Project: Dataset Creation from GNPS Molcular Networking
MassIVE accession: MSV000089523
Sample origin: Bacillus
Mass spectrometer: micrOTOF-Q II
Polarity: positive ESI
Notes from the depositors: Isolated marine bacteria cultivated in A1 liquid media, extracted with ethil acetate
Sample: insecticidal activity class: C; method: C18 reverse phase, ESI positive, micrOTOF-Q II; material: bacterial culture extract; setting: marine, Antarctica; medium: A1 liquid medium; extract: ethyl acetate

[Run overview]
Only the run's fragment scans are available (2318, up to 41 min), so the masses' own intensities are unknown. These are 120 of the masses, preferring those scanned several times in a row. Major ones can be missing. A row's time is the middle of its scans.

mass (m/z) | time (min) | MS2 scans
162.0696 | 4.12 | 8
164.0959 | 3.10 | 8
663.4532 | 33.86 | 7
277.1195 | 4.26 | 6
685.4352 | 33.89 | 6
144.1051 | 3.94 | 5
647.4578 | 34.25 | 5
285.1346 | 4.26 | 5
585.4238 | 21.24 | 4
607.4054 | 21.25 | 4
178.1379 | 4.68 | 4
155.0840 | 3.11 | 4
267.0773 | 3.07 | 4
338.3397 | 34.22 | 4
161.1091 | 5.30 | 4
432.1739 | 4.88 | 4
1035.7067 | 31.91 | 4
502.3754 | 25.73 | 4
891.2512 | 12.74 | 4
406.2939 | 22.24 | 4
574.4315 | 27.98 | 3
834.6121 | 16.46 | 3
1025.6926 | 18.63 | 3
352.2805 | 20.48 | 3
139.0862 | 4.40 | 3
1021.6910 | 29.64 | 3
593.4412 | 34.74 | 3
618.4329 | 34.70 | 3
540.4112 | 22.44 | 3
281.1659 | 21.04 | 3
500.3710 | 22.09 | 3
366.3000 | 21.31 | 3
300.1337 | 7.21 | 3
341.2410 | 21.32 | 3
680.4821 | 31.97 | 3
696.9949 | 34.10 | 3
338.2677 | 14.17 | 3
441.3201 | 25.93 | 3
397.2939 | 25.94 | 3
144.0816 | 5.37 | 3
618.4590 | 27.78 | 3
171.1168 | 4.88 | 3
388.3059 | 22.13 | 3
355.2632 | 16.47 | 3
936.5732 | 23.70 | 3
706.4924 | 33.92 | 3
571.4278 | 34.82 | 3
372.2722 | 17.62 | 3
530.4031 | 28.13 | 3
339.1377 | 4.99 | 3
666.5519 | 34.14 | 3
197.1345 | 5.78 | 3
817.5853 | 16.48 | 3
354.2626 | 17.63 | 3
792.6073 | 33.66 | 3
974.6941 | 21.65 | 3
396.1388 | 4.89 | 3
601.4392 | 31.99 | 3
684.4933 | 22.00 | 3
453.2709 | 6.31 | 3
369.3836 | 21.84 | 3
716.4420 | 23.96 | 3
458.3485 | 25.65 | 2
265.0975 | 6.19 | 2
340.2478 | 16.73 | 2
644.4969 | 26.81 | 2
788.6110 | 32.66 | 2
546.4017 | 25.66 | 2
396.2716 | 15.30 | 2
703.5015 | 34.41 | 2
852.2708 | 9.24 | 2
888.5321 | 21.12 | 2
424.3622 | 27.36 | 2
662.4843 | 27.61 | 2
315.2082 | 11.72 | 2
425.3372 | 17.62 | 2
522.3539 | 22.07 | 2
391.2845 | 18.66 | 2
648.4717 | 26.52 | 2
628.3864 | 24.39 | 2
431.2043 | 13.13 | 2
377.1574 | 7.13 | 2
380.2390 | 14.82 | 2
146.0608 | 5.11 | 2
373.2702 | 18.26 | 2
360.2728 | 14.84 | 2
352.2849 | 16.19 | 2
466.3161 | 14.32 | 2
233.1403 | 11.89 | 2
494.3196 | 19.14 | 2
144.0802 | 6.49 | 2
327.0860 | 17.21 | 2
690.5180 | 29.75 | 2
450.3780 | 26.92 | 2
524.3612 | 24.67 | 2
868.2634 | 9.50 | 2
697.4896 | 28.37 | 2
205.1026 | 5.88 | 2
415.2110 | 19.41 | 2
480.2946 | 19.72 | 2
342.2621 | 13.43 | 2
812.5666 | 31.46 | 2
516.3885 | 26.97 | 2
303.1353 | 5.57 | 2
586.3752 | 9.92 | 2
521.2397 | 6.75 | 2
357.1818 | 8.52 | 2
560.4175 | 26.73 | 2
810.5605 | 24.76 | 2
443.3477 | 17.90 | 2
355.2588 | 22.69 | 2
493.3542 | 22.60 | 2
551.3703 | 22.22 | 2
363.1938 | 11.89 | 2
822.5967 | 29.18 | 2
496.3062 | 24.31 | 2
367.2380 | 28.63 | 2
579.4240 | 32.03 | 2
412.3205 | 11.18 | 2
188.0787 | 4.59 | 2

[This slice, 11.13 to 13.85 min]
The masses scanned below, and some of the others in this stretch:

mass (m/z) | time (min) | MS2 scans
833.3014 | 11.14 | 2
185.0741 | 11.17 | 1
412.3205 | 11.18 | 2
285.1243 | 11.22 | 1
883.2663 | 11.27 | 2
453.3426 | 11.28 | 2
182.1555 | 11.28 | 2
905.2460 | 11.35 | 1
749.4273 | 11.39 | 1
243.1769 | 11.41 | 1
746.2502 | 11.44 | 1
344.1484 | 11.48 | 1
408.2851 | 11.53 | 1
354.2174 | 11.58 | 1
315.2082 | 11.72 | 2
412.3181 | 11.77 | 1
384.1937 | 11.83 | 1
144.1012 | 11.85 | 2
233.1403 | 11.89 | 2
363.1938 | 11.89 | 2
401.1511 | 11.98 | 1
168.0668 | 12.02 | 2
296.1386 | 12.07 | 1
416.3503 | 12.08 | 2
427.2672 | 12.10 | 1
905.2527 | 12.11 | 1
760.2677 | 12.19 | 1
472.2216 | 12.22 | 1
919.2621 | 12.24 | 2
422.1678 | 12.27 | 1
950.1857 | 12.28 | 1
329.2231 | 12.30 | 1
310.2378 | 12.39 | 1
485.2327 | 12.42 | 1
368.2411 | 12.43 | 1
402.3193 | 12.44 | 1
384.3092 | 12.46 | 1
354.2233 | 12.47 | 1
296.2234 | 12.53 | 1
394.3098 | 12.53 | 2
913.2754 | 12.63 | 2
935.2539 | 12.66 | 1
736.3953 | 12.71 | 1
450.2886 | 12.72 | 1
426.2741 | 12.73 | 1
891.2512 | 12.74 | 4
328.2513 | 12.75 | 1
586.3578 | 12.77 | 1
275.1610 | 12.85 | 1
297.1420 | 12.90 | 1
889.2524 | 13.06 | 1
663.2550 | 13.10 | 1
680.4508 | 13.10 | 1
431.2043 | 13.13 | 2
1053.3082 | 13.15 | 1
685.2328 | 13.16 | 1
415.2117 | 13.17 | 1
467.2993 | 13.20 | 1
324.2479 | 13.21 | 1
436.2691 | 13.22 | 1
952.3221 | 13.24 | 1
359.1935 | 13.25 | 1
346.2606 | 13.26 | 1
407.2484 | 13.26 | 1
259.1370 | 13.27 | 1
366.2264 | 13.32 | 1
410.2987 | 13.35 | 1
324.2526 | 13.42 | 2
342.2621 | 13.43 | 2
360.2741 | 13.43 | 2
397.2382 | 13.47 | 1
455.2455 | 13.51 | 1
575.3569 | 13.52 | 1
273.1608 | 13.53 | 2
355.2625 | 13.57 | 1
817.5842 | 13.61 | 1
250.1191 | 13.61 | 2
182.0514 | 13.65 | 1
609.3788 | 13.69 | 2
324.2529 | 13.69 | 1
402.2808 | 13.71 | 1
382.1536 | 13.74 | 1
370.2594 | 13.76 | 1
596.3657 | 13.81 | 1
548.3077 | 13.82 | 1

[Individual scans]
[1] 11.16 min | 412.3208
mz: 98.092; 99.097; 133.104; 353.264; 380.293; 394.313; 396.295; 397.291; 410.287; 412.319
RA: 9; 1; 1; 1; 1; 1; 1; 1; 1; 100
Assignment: Ion formula C27H42NO2+; adduct and structure open. This scan alone may not settle the call.

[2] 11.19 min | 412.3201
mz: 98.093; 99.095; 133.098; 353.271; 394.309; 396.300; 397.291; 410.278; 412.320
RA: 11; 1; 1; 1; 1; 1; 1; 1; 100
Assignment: Ion formula C27H42NO2+; adduct and structure open.

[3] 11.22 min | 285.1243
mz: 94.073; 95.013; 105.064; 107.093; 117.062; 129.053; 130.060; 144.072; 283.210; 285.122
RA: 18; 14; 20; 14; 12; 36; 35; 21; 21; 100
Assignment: By mass alone: 105.064 C3H9N2O2+.

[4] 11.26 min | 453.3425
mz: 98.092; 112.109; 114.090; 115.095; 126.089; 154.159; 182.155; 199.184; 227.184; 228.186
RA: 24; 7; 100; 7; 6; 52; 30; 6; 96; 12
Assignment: Ion formula C24H45N4O4+; adduct and structure open. Likely class: Carboxylic acids and derivatives.
Peak formulas, by exact mass: 114.090: C6H12NO+; 154.159: C10H20N+; 227.184: C11H23N4O+

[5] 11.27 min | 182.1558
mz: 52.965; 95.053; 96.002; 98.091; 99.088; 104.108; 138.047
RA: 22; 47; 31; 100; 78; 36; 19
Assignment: Losses from the precursor: C6H6 to 104.108. By mass alone: 104.108 C5H14NO+. Often a marker: 104.108 (choline); isomers are possible.

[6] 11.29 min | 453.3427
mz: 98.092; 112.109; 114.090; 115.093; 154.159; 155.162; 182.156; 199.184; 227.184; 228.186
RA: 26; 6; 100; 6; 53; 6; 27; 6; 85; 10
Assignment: Ion formula C24H45N4O4+; adduct and structure open. Likely class: Carboxylic acids and derivatives.
Peak formulas, by exact mass: 114.090: C6H12NO+; 154.159: C10H20N+; 227.184: C11H23N4O+

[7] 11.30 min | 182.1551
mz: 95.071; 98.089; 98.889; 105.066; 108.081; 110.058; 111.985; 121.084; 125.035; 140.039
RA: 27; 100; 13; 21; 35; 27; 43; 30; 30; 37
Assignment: By mass alone: 108.081 C7H10N+.

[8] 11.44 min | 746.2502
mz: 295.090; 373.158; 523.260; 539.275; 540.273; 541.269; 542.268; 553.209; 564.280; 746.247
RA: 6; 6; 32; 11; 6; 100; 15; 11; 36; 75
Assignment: Candidate ion formulas, none certain: C32H44NO19+ 0.46.

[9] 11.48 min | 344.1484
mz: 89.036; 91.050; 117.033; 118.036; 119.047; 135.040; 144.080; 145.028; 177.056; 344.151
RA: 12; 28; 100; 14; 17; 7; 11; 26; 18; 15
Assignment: Likely formula C19H21NO5 ([M+H]+, ion C19H22NO5+). This scan alone may not settle the call.
Peak formulas, by exact mass: 117.033: C8H5O+; 119.047: C8H7O+; 144.080: C10H10N+; 145.028: C9H5O2+; 344.151: C19H22NO5+ precursor
Chance of each structure for C19H21NO5 [M+H]+: COc1cc(C=CC(=O)NCCc2ccc(O)c(CO)c2)ccc1O, p=0.04; COc1cc(C=CC(=O)NCC(OC)c2ccc(O)cc2)ccc1O, p=0.04; n-feruloyl-3-methoxytyramine, COc1cc(C=CC(=O)NCCc2ccc(O)c(OC)c2)ccc1O, p=0.03; none of these, p=0.89

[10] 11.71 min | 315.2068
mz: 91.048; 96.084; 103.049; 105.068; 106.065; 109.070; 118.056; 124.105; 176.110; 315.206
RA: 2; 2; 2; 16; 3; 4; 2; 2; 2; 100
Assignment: Candidate ion formulas, none certain: C19H27N2O2+ 0.18.

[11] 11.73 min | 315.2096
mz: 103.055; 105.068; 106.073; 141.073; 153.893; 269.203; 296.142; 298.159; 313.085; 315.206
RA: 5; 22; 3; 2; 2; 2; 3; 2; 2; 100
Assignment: Candidate ion formulas, none certain: C19H27N2O2+ 0.16; C16H31N2O2S+ 0.16.

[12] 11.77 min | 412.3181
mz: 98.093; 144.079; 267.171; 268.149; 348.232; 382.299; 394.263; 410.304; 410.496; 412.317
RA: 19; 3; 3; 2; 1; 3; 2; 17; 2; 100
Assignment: Ion formula C27H42NO2+; adduct and structure open. This scan alone may not settle the call.

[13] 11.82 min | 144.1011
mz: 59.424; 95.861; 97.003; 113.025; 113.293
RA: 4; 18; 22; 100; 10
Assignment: Tentative composition C7H14NO2+. Some main peaks are unassigned, so the spectrum may be mixed.

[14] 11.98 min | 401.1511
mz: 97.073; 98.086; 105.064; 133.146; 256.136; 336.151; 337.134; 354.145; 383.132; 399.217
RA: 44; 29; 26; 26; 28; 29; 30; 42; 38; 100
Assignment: Losses from the precursor: CH2O2 + H2O to 337.134. By mass alone: 133.146 C5H17N4+, 105.064 C3H9N2O2+.

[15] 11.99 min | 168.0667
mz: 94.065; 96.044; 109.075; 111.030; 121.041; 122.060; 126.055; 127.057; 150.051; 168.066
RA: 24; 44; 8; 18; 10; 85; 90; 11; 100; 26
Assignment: Tentative composition C8H10NO3+.
Peak formulas, by exact mass: 94.065: C6H8N+ (C2H2O3 lost); 96.044: C5H6NO+ (C3H4O2 lost); 122.060: C7H8NO+ (CH2O2 lost); 126.055: C6H8NO2+ (C2H2O lost); 168.066: C8H10NO3+ precursor

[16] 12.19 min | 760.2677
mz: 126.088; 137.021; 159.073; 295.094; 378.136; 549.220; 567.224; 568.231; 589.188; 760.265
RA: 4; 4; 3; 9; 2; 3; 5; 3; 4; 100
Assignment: No annotation.

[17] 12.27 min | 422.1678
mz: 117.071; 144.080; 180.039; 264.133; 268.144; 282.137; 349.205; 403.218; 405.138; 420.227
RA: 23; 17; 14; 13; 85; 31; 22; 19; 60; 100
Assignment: Losses from the precursor: NH3 to 405.138.

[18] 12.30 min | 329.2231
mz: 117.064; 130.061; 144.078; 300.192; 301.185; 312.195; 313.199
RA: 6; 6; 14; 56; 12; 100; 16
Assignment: Best formula C20H28N2O2 as [M+H]+; not identified further.
Peak formulas, by exact mass: 117.064: C4H9N2O2+; 144.078: C10H10N+; 300.192: C19H26NO2+ (CH3N lost); 312.195: C20H26NO2+ (NH3 lost)

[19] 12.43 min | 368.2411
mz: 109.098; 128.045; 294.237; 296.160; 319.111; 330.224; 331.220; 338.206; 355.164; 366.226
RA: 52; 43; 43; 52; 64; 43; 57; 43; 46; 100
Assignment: Losses from the precursor: C2H2O3 to 294.237.

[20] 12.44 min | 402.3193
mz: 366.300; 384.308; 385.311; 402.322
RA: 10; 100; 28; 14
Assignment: Tentative composition C22H44NO5+.
Peak formulas, by exact mass: 366.300: C22H40NO3+ (2 H2O lost); 384.308: C22H42NO4+ (H2O lost); 402.322: C22H44NO5+ precursor

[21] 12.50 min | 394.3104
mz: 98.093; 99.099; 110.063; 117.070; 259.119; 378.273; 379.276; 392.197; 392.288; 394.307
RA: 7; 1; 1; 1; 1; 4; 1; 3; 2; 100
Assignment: Tentative composition C27H40NO+. This scan alone may not settle the call.

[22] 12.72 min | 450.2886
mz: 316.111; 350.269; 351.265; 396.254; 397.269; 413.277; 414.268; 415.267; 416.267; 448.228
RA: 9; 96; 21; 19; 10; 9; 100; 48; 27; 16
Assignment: Losses from the precursor: 2 H2O to 414.268, 3 H2O to 396.254.

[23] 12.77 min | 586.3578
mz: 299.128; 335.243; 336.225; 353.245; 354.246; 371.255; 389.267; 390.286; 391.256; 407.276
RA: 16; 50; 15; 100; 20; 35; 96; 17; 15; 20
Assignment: Tentative composition C30H52NO10+.
Peak formulas, by exact mass: 299.128: C18H19O4+; 335.243: C17H35O6+; 389.267: C24H37O4+; 390.286: C20H40NO6+; 407.276: C24H39O5+

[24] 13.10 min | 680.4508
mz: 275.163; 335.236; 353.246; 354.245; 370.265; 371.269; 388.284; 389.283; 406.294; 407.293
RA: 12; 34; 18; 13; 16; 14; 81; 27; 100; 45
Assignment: Candidate ion formulas, none certain: C34H67NO10P+ 0.25.

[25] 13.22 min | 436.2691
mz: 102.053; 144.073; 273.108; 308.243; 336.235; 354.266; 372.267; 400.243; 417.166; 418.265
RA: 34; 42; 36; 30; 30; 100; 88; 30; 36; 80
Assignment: Losses from the precursor: 2 H2O to 400.243. By mass alone: 102.053 C4H8NO2+.

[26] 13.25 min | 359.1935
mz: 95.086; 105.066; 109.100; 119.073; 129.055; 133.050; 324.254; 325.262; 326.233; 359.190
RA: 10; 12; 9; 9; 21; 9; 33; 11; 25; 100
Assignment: By mass alone: 95.086 C7H11+.

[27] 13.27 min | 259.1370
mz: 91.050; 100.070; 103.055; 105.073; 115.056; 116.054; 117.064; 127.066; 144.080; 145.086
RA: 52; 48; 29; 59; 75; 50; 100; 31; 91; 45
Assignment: By mass alone: 117.064 C4H9N2O2+.

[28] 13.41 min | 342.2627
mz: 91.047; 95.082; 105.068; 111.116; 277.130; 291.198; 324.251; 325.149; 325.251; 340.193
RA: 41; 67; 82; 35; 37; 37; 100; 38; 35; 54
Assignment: Tentative composition C19H36NO4+. Some main peaks are unassigned, so the spectrum may be mixed.

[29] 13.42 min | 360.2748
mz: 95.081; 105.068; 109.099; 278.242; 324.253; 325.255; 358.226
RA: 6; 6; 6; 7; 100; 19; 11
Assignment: Losses from the precursor: 2 H2O to 324.253. Candidate ion formulas, none certain: C19H38NO5+ 0.32.

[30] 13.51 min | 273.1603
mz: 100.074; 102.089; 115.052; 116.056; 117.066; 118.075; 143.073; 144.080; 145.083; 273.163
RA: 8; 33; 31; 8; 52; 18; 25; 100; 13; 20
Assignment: Likely formula C16H20N2O2 ([M+H]+, ion C16H21N2O2+). Likely class: Indoles and derivatives.
Peak formulas, by exact mass: 100.074: C5H10NO+; 102.089: C5H12NO+; 115.052: C9H7+; 117.066: C4H9N2O2+; 144.080: C10H10N+

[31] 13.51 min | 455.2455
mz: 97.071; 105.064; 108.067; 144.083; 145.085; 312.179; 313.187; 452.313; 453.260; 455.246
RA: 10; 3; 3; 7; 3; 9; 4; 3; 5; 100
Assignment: By mass alone: 105.064 C3H9N2O2+.

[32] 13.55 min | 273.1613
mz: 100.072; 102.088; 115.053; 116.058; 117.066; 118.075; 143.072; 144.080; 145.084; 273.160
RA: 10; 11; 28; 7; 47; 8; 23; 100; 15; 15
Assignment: Likely formula C16H20N2O2 ([M+H]+, ion C16H21N2O2+). Likely class: Indoles and derivatives.
Peak formulas, by exact mass: 115.053: C9H7+; 117.066: C4H9N2O2+; 144.080: C10H10N+; 273.160: C16H21N2O2+ precursor

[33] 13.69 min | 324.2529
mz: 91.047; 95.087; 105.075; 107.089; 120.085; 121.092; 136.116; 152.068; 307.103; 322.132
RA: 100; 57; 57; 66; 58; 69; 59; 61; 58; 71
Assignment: By mass alone: 95.087 C7H11+.

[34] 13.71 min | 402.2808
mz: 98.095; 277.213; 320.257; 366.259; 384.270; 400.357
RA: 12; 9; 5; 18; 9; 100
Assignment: Losses from the precursor: 2 H2O to 366.259. By mass alone: 98.095 C6H12N+.

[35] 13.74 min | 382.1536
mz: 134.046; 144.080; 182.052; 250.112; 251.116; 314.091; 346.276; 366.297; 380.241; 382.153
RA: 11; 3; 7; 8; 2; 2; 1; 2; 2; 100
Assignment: [M+H]+ of C16H23N5O4S; best candidate, uncertain: CSc1nc(NCC=C(C)C)c2ncn(C3OC(CO)C(O)C3O)c2n1. Likely class: Purine nucleosides.
Peak formulas, by exact mass: 134.046: C5H4N5+; 144.080: C10H10N+; 250.112: C11H16N5S+; 314.091: C11H16N5O4S+ (C5H8 lost); 382.153: C16H24N5O4S+ precursor
Chance of each structure for C16H23N5O4S [M+H]+: CSc1nc(NCC=C(C)C)c2ncn(C3OC(CO)C(O)C3O)c2n1, p=0.69; none of these, p=0.31

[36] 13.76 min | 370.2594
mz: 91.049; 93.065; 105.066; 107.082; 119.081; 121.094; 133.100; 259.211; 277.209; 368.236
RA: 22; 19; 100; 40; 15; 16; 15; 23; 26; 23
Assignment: Tentative composition C20H36NO5+. Some main peaks are unassigned, so the spectrum may be mixed.

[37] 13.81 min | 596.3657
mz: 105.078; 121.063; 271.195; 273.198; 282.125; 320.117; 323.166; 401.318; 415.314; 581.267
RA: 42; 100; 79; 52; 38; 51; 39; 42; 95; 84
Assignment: Unknown.

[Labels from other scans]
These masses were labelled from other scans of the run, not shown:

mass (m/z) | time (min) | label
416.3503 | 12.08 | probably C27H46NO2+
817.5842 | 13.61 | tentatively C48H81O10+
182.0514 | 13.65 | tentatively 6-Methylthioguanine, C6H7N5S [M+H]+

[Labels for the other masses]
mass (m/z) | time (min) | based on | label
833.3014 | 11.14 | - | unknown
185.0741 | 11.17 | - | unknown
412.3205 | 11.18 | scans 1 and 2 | probably C27H42NO2+
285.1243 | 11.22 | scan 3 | unknown
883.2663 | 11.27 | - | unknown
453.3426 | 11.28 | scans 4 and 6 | C24H45N4O4+
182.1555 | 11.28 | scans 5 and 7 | unknown
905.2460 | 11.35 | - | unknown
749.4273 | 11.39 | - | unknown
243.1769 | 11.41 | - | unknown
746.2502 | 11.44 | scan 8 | unknown
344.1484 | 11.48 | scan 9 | probably C19H21NO5 [M+H]+
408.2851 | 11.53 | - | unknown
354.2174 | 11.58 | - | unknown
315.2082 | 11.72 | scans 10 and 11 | unknown
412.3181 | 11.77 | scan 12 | probably C27H42NO2+
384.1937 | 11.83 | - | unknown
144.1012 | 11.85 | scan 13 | tentatively C7H14NO2+ (the spectrum may be mixed)
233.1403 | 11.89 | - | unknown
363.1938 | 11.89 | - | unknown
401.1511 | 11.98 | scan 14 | unknown
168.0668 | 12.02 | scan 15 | tentatively C8H10NO3+
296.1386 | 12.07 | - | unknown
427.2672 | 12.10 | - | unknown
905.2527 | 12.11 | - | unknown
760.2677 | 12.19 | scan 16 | unknown
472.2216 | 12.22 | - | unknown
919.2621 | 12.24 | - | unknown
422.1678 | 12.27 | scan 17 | unknown
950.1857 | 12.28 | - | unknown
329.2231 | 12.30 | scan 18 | probably C20H28N2O2 [M+H]+
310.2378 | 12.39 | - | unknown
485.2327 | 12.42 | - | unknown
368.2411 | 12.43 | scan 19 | unknown
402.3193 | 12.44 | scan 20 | tentatively C22H44NO5+
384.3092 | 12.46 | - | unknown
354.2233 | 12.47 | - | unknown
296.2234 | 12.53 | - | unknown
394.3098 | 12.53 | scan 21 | tentatively C27H40NO+
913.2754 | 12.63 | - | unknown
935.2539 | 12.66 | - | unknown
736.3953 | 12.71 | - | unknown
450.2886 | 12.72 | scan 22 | unknown
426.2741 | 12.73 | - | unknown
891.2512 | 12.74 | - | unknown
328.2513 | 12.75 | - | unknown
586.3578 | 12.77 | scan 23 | tentatively C30H52NO10+
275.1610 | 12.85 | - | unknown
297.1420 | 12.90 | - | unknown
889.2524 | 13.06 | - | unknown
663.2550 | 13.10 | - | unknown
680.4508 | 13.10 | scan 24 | unknown
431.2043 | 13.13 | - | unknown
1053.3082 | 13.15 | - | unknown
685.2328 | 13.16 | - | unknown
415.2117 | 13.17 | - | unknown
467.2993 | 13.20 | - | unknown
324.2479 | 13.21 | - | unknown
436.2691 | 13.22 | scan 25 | unknown
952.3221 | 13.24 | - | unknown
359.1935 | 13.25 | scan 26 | unknown
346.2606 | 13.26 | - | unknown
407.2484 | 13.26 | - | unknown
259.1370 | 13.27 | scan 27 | unknown
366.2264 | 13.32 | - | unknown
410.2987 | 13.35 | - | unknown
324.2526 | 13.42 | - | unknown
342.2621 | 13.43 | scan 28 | tentatively C19H36NO4+ (the spectrum may be mixed)
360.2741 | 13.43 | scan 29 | unknown
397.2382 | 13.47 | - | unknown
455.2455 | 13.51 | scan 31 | unknown
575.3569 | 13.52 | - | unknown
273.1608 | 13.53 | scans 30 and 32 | probably C16H20N2O2 [M+H]+
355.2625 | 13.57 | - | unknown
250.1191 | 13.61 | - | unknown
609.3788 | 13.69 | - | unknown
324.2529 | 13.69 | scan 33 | unknown
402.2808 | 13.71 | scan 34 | unknown
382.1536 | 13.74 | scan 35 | tentatively CSc1nc(NCC=C(C)C)c2ncn(C3OC(CO)C(O)C3O)c2n1, C16H23N5O4S [M+H]+
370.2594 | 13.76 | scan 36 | tentatively C20H36NO5+ (the spectrum may be mixed)
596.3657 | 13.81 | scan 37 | unknown
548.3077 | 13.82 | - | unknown